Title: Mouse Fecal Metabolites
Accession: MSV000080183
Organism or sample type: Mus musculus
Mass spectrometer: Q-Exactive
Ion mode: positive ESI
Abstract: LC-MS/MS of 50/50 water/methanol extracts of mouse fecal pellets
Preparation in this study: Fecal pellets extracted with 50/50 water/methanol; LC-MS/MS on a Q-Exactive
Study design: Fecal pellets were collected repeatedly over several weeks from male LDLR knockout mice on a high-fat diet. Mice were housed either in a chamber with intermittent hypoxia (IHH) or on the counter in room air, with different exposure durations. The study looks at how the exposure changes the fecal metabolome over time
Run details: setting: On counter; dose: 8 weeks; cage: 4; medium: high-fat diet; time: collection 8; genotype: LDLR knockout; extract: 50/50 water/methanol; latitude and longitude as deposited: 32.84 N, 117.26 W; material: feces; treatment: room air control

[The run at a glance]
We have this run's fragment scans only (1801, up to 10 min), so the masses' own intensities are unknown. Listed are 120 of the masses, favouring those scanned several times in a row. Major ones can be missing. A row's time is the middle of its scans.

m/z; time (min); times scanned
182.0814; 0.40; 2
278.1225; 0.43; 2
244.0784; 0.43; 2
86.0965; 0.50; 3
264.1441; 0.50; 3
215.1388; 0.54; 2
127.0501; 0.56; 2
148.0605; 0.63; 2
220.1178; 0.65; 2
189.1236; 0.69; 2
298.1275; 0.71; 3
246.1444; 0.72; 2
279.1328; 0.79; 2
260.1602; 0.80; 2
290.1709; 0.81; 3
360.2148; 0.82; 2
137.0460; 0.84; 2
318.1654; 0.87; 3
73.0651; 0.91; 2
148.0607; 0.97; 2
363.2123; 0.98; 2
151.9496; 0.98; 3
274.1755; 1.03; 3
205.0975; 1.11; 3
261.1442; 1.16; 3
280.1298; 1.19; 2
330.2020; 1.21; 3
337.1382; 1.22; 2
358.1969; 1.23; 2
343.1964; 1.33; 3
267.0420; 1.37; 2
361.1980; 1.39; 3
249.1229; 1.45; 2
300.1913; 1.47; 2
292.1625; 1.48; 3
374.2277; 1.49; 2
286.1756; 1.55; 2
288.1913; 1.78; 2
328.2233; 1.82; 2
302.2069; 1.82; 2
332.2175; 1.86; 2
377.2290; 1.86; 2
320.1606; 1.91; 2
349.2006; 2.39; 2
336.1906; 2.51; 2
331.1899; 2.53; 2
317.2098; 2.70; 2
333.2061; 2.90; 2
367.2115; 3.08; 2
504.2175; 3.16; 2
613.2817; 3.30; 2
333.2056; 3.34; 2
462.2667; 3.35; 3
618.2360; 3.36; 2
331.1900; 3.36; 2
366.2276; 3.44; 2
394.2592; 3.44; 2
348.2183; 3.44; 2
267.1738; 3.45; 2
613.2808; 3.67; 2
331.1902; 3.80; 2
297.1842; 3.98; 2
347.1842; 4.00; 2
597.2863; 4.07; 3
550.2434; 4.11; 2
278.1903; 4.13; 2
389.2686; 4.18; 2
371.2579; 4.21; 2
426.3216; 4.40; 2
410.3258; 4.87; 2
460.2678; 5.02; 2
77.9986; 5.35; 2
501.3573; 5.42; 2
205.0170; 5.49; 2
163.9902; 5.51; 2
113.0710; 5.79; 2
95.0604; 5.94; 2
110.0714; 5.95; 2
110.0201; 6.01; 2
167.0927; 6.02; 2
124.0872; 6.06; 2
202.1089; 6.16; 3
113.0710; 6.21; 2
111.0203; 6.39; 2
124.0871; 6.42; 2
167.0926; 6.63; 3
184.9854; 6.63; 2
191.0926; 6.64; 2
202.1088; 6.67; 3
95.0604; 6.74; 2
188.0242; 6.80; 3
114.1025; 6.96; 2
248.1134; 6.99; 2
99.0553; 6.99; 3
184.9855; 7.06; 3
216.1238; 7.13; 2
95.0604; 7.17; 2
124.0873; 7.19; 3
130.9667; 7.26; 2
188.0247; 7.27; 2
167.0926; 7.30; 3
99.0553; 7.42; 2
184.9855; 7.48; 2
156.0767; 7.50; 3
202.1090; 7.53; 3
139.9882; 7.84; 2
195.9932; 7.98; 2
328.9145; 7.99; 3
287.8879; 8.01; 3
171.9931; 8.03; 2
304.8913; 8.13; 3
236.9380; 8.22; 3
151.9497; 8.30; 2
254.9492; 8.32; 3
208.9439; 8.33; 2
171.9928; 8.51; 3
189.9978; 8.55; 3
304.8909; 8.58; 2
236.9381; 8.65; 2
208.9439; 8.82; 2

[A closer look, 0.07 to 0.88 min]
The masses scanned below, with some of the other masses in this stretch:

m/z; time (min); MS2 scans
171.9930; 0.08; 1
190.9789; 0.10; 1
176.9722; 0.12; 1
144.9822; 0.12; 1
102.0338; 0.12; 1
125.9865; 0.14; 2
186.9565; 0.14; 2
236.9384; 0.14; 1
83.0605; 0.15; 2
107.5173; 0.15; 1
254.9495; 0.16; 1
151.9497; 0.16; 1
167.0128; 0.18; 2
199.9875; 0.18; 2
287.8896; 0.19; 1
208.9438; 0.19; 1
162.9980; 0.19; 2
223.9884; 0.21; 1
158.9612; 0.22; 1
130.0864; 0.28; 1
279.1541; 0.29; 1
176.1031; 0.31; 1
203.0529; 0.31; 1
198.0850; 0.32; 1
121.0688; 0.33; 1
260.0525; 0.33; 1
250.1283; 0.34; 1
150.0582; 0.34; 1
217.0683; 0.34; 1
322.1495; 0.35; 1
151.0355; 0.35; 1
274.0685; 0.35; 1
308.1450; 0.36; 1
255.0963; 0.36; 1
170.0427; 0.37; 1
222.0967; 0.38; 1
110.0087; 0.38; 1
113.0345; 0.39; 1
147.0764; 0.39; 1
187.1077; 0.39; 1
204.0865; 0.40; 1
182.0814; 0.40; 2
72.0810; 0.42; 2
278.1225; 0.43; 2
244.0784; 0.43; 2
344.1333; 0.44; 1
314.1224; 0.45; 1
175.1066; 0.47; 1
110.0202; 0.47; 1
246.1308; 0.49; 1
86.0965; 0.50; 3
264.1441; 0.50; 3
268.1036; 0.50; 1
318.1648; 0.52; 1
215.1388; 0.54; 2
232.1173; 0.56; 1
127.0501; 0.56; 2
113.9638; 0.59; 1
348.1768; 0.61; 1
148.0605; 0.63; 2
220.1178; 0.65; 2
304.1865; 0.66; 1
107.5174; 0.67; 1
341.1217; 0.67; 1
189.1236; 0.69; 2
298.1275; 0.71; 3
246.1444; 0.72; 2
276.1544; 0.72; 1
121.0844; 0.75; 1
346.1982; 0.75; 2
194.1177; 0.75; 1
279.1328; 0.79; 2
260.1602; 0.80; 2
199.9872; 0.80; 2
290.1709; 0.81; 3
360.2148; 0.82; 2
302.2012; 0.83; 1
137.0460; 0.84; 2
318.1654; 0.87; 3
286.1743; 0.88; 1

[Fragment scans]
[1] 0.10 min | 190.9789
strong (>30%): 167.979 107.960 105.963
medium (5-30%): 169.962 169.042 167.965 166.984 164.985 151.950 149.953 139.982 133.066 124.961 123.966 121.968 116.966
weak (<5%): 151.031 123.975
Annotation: Likely inorganic or metal-containing ion.

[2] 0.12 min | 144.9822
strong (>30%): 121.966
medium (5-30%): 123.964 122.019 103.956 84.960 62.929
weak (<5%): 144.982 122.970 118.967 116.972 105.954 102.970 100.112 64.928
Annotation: Likely inorganic or metal-containing ion.

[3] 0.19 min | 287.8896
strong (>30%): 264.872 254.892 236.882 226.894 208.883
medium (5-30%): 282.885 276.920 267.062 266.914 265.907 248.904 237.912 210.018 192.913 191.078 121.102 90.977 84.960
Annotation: Likely inorganic or metal-containing ion.

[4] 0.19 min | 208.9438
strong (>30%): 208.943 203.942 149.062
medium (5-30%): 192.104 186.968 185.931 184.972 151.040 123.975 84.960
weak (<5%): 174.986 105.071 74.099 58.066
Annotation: Likely inorganic or metal-containing ion.

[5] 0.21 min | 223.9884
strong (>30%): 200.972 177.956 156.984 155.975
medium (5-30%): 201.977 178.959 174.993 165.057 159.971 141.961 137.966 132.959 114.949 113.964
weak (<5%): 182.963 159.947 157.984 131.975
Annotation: Likely inorganic or metal-containing ion.

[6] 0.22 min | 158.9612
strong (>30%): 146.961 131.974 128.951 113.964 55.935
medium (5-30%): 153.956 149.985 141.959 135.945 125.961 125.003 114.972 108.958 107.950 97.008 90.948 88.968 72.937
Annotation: Likely inorganic or metal-containing ion.

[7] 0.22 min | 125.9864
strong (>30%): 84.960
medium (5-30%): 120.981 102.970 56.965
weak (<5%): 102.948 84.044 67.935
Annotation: Likely calcium adduct ion: CaC3H4NO2+.

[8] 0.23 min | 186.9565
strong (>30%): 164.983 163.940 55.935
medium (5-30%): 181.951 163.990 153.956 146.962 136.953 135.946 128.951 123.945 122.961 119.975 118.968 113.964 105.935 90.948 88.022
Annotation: Likely inorganic or metal-containing ion.

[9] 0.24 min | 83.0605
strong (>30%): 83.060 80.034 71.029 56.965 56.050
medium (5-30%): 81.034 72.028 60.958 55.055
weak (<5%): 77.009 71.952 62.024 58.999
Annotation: Composition C4H7N2+; not identified further. A better scan would help confirm this. Much of the strong signal is not assigned to this ion.

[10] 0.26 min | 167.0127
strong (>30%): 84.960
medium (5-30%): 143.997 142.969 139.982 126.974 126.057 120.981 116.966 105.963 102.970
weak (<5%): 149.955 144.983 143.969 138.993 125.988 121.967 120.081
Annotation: Likely inorganic or metal-containing ion.

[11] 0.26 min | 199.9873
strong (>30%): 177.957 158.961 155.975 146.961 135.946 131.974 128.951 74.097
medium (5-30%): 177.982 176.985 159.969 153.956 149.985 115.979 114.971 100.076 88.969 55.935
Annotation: Likely inorganic or metal-containing ion.

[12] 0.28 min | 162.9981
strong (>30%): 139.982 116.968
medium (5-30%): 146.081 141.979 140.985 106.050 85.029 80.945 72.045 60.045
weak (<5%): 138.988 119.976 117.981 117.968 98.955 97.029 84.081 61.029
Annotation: Likely inorganic or metal-containing ion.

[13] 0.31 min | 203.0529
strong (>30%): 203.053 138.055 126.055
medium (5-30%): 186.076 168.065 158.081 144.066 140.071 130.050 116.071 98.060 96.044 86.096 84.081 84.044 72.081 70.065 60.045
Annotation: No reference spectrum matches. No formula scored well. Fragments with one fitting formula: 130.050 C5H8NO3+, 84.044 C4H6NO+, 60.045 C2H6NO+. Often a marker: 84.044 (glutamate or glutamine fragment); isomers are possible.

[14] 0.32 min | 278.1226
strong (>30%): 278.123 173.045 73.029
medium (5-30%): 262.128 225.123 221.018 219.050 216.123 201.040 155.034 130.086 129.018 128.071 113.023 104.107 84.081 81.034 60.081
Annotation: Best ion formula, uncertain: C11H20NO7+.
Fragment ions: 60.081 C3H10N+; 73.029 C3H5O2+; 81.034 C5H5O+; 84.081 C5H10N+; 104.107 C5H14NO+; 113.023 C5H5O3+; 128.071 C6H10NO2+; 129.018 C5H5O4+; 130.086 C6H12NO2+; 173.045 C7H9O5+; 201.040 C8H9O6+; 216.123 C10H18NO4+; 219.050 C8H11O7+; 278.123 C11H20NO7+ precursor

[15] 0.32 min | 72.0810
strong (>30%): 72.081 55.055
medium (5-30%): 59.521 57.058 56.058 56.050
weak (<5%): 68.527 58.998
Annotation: Best ion formula, uncertain: C4H10N+. Possibly formed in the source.
Fragment ions: 55.055 C4H7+; 56.050 C3H6N+; 72.081 C4H10N+ precursor

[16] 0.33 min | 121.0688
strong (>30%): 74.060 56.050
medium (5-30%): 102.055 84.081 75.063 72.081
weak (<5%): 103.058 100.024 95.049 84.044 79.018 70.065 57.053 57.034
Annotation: Ion C4H10NO3+, likely [M+H]+ of C4H9NO3; structure open. The selected precursor is its M+1 isotope peak.

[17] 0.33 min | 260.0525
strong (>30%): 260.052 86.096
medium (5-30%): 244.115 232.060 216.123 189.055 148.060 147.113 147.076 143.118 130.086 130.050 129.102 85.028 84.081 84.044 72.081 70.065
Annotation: Best ion formula, uncertain: C8H15KNO6+. Another ion of the same compound would help confirm this.
Fragment ions: 70.065 C4H8N+; 72.081 C4H10N+; 84.044 C4H6NO+; 84.081 C5H10N+; 85.028 C4H5O2+; 86.096 C5H12N+; 130.050 C5H8NO3+; 130.086 C6H12NO2+; 148.060 C5H10NO4+; 260.052 C8H15KNO6+ precursor

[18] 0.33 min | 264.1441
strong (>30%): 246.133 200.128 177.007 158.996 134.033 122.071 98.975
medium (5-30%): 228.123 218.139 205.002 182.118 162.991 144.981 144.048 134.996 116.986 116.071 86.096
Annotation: Composition C11H22NO6+; not identified further. A better scan would help confirm this. Much of the strong signal is not assigned to this ion.

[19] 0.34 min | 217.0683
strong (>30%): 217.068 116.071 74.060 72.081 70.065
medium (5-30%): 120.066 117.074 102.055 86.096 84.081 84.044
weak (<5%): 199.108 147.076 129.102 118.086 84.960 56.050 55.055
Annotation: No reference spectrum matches. No formula scored well. Fragments with one fitting formula: 84.044 C4H6NO+, 74.060 C3H8NO+, 70.065 C4H8N+. Often a marker: 70.065 (proline immonium); isomers are possible.

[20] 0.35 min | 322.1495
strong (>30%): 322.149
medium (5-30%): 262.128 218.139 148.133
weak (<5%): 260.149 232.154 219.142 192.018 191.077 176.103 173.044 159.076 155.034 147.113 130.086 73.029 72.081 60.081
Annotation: Best ion formula, uncertain: C13H24NO8+.
Fragment ions: 60.081 C3H10N+; 72.081 C4H10N+; 73.029 C3H5O2+; 130.086 C6H12NO2+; 148.133 C7H18NO2+; 155.034 C7H7O4+; 173.044 C7H9O5+; 218.139 C10H20NO4+; 232.154 C11H22NO4+; 260.149 C12H22NO5+; 262.128 C11H20NO6+; 322.149 C13H24NO8+ precursor

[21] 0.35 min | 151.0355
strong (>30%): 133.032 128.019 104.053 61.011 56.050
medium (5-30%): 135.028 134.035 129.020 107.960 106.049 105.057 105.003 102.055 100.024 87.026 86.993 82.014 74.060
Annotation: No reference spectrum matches. No formula scored well.

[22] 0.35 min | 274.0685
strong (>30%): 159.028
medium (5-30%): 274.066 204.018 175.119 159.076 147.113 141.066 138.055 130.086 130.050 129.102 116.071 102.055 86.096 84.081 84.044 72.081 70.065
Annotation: Best ion formula, uncertain: C9H17KNO6+. Another ion of the same compound would help confirm this.

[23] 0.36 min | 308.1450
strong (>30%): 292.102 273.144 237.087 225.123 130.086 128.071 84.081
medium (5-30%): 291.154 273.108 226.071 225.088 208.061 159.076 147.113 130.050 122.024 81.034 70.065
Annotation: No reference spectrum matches. No formula scored well. Neutral losses: H2O + NH3 to 273.108. Fragments with one fitting formula: 159.076 C6H11N2O3+, 147.113 C6H15N2O2+, 130.050 C5H8NO3+, 84.081 C5H10N+, 70.065 C4H8N+. Often a marker: 84.081 (lysine or pipecolate immonium), 70.065 (proline immonium); isomers are possible.

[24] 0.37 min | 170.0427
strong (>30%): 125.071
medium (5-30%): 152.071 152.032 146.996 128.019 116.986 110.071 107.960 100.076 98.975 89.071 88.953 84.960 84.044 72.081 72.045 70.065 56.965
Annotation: Best ion formula, uncertain: C5H9NNaO4+. A better scan would help confirm this. Much of the strong signal is not assigned to this ion.

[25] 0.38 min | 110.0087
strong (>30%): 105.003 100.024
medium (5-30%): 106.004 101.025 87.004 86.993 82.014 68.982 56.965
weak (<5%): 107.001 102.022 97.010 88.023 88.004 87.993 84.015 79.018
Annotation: Likely magnesium adduct ion: MgC3H4NO2+.

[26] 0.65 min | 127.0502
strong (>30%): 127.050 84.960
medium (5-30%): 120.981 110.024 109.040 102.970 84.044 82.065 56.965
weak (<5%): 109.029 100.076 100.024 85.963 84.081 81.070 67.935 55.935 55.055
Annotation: [M+H]+ of C5H6N2O2, probably Thymine, Cc1cnc(O)nc1O.

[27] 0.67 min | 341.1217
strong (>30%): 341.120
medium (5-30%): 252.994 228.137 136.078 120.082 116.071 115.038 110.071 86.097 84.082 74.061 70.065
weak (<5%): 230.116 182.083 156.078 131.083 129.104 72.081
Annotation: Best ion formula, uncertain: C12H22KN4O5+. Another ion of the same compound would help confirm this.
Fragment ions: 70.065 C4H8N+; 72.081 C4H10N+; 74.061 C3H8NO+; 84.082 C5H10N+; 86.097 C5H12N+; 110.071 C5H8N3+; 116.071 C5H10NO2+; 156.078 C6H15KNO+; 230.116 C9H21KNO3+; 341.120 C12H22KN4O5+ precursor

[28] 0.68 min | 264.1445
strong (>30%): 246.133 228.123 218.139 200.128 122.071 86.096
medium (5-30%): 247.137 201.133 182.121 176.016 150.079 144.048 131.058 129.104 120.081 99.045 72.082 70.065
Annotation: Best ion formula, uncertain: C11H22NO6+.
Fragment ions: 70.065 C4H8N+; 72.082 C4H10N+; 86.096 C5H12N+; 99.045 C5H7O2+; 120.081 C8H10N+; 200.128 C10H18NO3+; 218.139 C10H20NO4+; 228.123 C11H18NO4+; 246.133 C11H20NO5+

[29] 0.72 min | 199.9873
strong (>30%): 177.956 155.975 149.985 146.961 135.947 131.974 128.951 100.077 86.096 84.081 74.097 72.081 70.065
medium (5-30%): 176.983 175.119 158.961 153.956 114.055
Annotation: Likely iron adduct ion: FeC5H8N2O3+.

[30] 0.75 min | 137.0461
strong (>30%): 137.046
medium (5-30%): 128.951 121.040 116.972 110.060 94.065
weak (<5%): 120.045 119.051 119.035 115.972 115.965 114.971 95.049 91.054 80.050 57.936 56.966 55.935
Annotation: Ion C5H5N4O+, likely [M+H]+ of C5H4N4O; structure open.

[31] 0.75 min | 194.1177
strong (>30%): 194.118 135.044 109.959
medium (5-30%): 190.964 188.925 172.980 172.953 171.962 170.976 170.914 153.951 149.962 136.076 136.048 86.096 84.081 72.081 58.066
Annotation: Best ion formula, uncertain: C11H16NO2+.

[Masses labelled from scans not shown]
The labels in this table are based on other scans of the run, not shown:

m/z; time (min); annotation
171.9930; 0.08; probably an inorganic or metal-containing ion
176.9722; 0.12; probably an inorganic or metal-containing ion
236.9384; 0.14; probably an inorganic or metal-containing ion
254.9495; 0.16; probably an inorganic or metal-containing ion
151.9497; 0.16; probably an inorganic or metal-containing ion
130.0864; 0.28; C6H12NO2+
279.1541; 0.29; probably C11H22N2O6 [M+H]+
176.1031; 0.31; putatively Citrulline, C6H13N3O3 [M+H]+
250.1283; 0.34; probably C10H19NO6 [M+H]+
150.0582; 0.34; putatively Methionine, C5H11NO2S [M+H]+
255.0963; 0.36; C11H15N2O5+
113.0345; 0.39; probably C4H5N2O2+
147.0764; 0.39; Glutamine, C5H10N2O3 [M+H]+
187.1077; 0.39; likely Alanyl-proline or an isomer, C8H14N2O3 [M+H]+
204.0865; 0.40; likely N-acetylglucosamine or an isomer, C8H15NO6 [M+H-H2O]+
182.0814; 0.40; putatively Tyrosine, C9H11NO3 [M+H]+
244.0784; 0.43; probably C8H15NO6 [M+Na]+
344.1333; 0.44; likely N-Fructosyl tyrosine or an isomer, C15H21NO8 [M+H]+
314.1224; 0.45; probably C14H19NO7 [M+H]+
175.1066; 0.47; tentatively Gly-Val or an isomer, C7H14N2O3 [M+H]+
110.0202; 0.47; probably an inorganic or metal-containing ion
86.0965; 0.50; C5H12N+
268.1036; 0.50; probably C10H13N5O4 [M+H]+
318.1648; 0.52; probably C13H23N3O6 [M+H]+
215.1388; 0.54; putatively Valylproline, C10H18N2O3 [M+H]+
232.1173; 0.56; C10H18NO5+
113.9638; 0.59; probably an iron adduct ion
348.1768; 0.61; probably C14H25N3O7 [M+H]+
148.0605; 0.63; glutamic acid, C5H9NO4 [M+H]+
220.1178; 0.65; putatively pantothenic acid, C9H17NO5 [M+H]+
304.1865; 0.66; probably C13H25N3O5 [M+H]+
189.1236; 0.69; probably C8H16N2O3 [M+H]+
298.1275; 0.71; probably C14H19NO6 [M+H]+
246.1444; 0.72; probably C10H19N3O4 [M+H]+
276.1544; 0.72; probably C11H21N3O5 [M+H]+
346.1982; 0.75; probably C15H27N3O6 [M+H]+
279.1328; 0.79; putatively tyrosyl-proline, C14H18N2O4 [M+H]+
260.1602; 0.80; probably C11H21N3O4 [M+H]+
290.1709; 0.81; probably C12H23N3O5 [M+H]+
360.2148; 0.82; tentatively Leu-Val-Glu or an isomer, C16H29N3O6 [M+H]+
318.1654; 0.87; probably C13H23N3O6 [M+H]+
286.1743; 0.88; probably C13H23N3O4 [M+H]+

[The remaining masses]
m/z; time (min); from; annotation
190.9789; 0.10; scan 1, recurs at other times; probably an inorganic or metal-containing ion (perhaps background, or a peak's tail)
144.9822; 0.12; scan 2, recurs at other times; probably an inorganic or metal-containing ion (perhaps background, or a peak's tail)
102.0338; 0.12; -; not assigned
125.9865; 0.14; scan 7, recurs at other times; probably a calcium adduct ion (perhaps background, or a peak's tail)
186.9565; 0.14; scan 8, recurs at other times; probably an inorganic or metal-containing ion (perhaps background, or a peak's tail)
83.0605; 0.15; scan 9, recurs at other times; probably C4H7N2+ (the spectrum may be mixed) (perhaps background, or a peak's tail)
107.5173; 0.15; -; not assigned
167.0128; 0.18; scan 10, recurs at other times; probably an inorganic or metal-containing ion (perhaps background, or a peak's tail)
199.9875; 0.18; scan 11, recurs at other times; probably an inorganic or metal-containing ion (perhaps background, or a peak's tail)
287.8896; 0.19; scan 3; probably an inorganic or metal-containing ion
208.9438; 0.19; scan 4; probably an inorganic or metal-containing ion
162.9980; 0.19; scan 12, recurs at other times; probably an inorganic or metal-containing ion (perhaps background, or a peak's tail)
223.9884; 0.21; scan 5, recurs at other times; probably an inorganic or metal-containing ion (perhaps background, or a peak's tail)
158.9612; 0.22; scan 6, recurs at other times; probably an inorganic or metal-containing ion (perhaps background, or a peak's tail)
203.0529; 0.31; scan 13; not assigned
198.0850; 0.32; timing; probably [M+Na]+ of the molecule that gives 176.1031 (putatively Citrulline)
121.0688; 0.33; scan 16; perhaps an isotope peak of C4H10NO3+
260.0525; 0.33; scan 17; tentatively C8H15KNO6+
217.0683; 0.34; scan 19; not assigned
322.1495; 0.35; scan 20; tentatively C13H24NO8+
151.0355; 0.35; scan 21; not assigned
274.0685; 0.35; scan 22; tentatively C9H17KNO6+
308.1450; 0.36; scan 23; not assigned
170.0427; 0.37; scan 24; tentatively C5H9NNaO4+ (the spectrum may be mixed)
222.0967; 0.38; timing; probably [M+H]+ of the molecule that gives 204.0865 (likely N-acetylglucosamine or an isomer)
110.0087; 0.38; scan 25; probably a magnesium adduct ion
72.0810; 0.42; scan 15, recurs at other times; tentatively C4H10N+ (perhaps background, or a peak's tail)
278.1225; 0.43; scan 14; tentatively C11H20NO7+
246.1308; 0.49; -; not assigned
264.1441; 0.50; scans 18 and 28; probably C11H22NO6+ (the spectrum may be mixed)
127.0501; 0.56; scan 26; likely Thymine, C5H6N2O2 [M+H]+
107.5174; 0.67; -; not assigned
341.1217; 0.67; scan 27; tentatively C12H22KN4O5+
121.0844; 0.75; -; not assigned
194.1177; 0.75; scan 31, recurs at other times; tentatively C11H16NO2+ (perhaps background, or a peak's tail)
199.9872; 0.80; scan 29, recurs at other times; probably an iron adduct ion (perhaps background, or a peak's tail)
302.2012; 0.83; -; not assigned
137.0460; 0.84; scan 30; probably C5H4N4O [M+H]+

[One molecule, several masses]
- At 0.31 min, 2 masses probably come from one molecule, putatively Citrulline (C6H13N3O3): 176.1031 [M+H]+ and 198.0850 [M+Na]+.
- At 0.40 min, 2 masses probably come from one molecule, likely N-acetylglucosamine or an isomer (C8H15NO6): 204.0865 [M+H-H2O]+ and 222.0967 [M+H]+.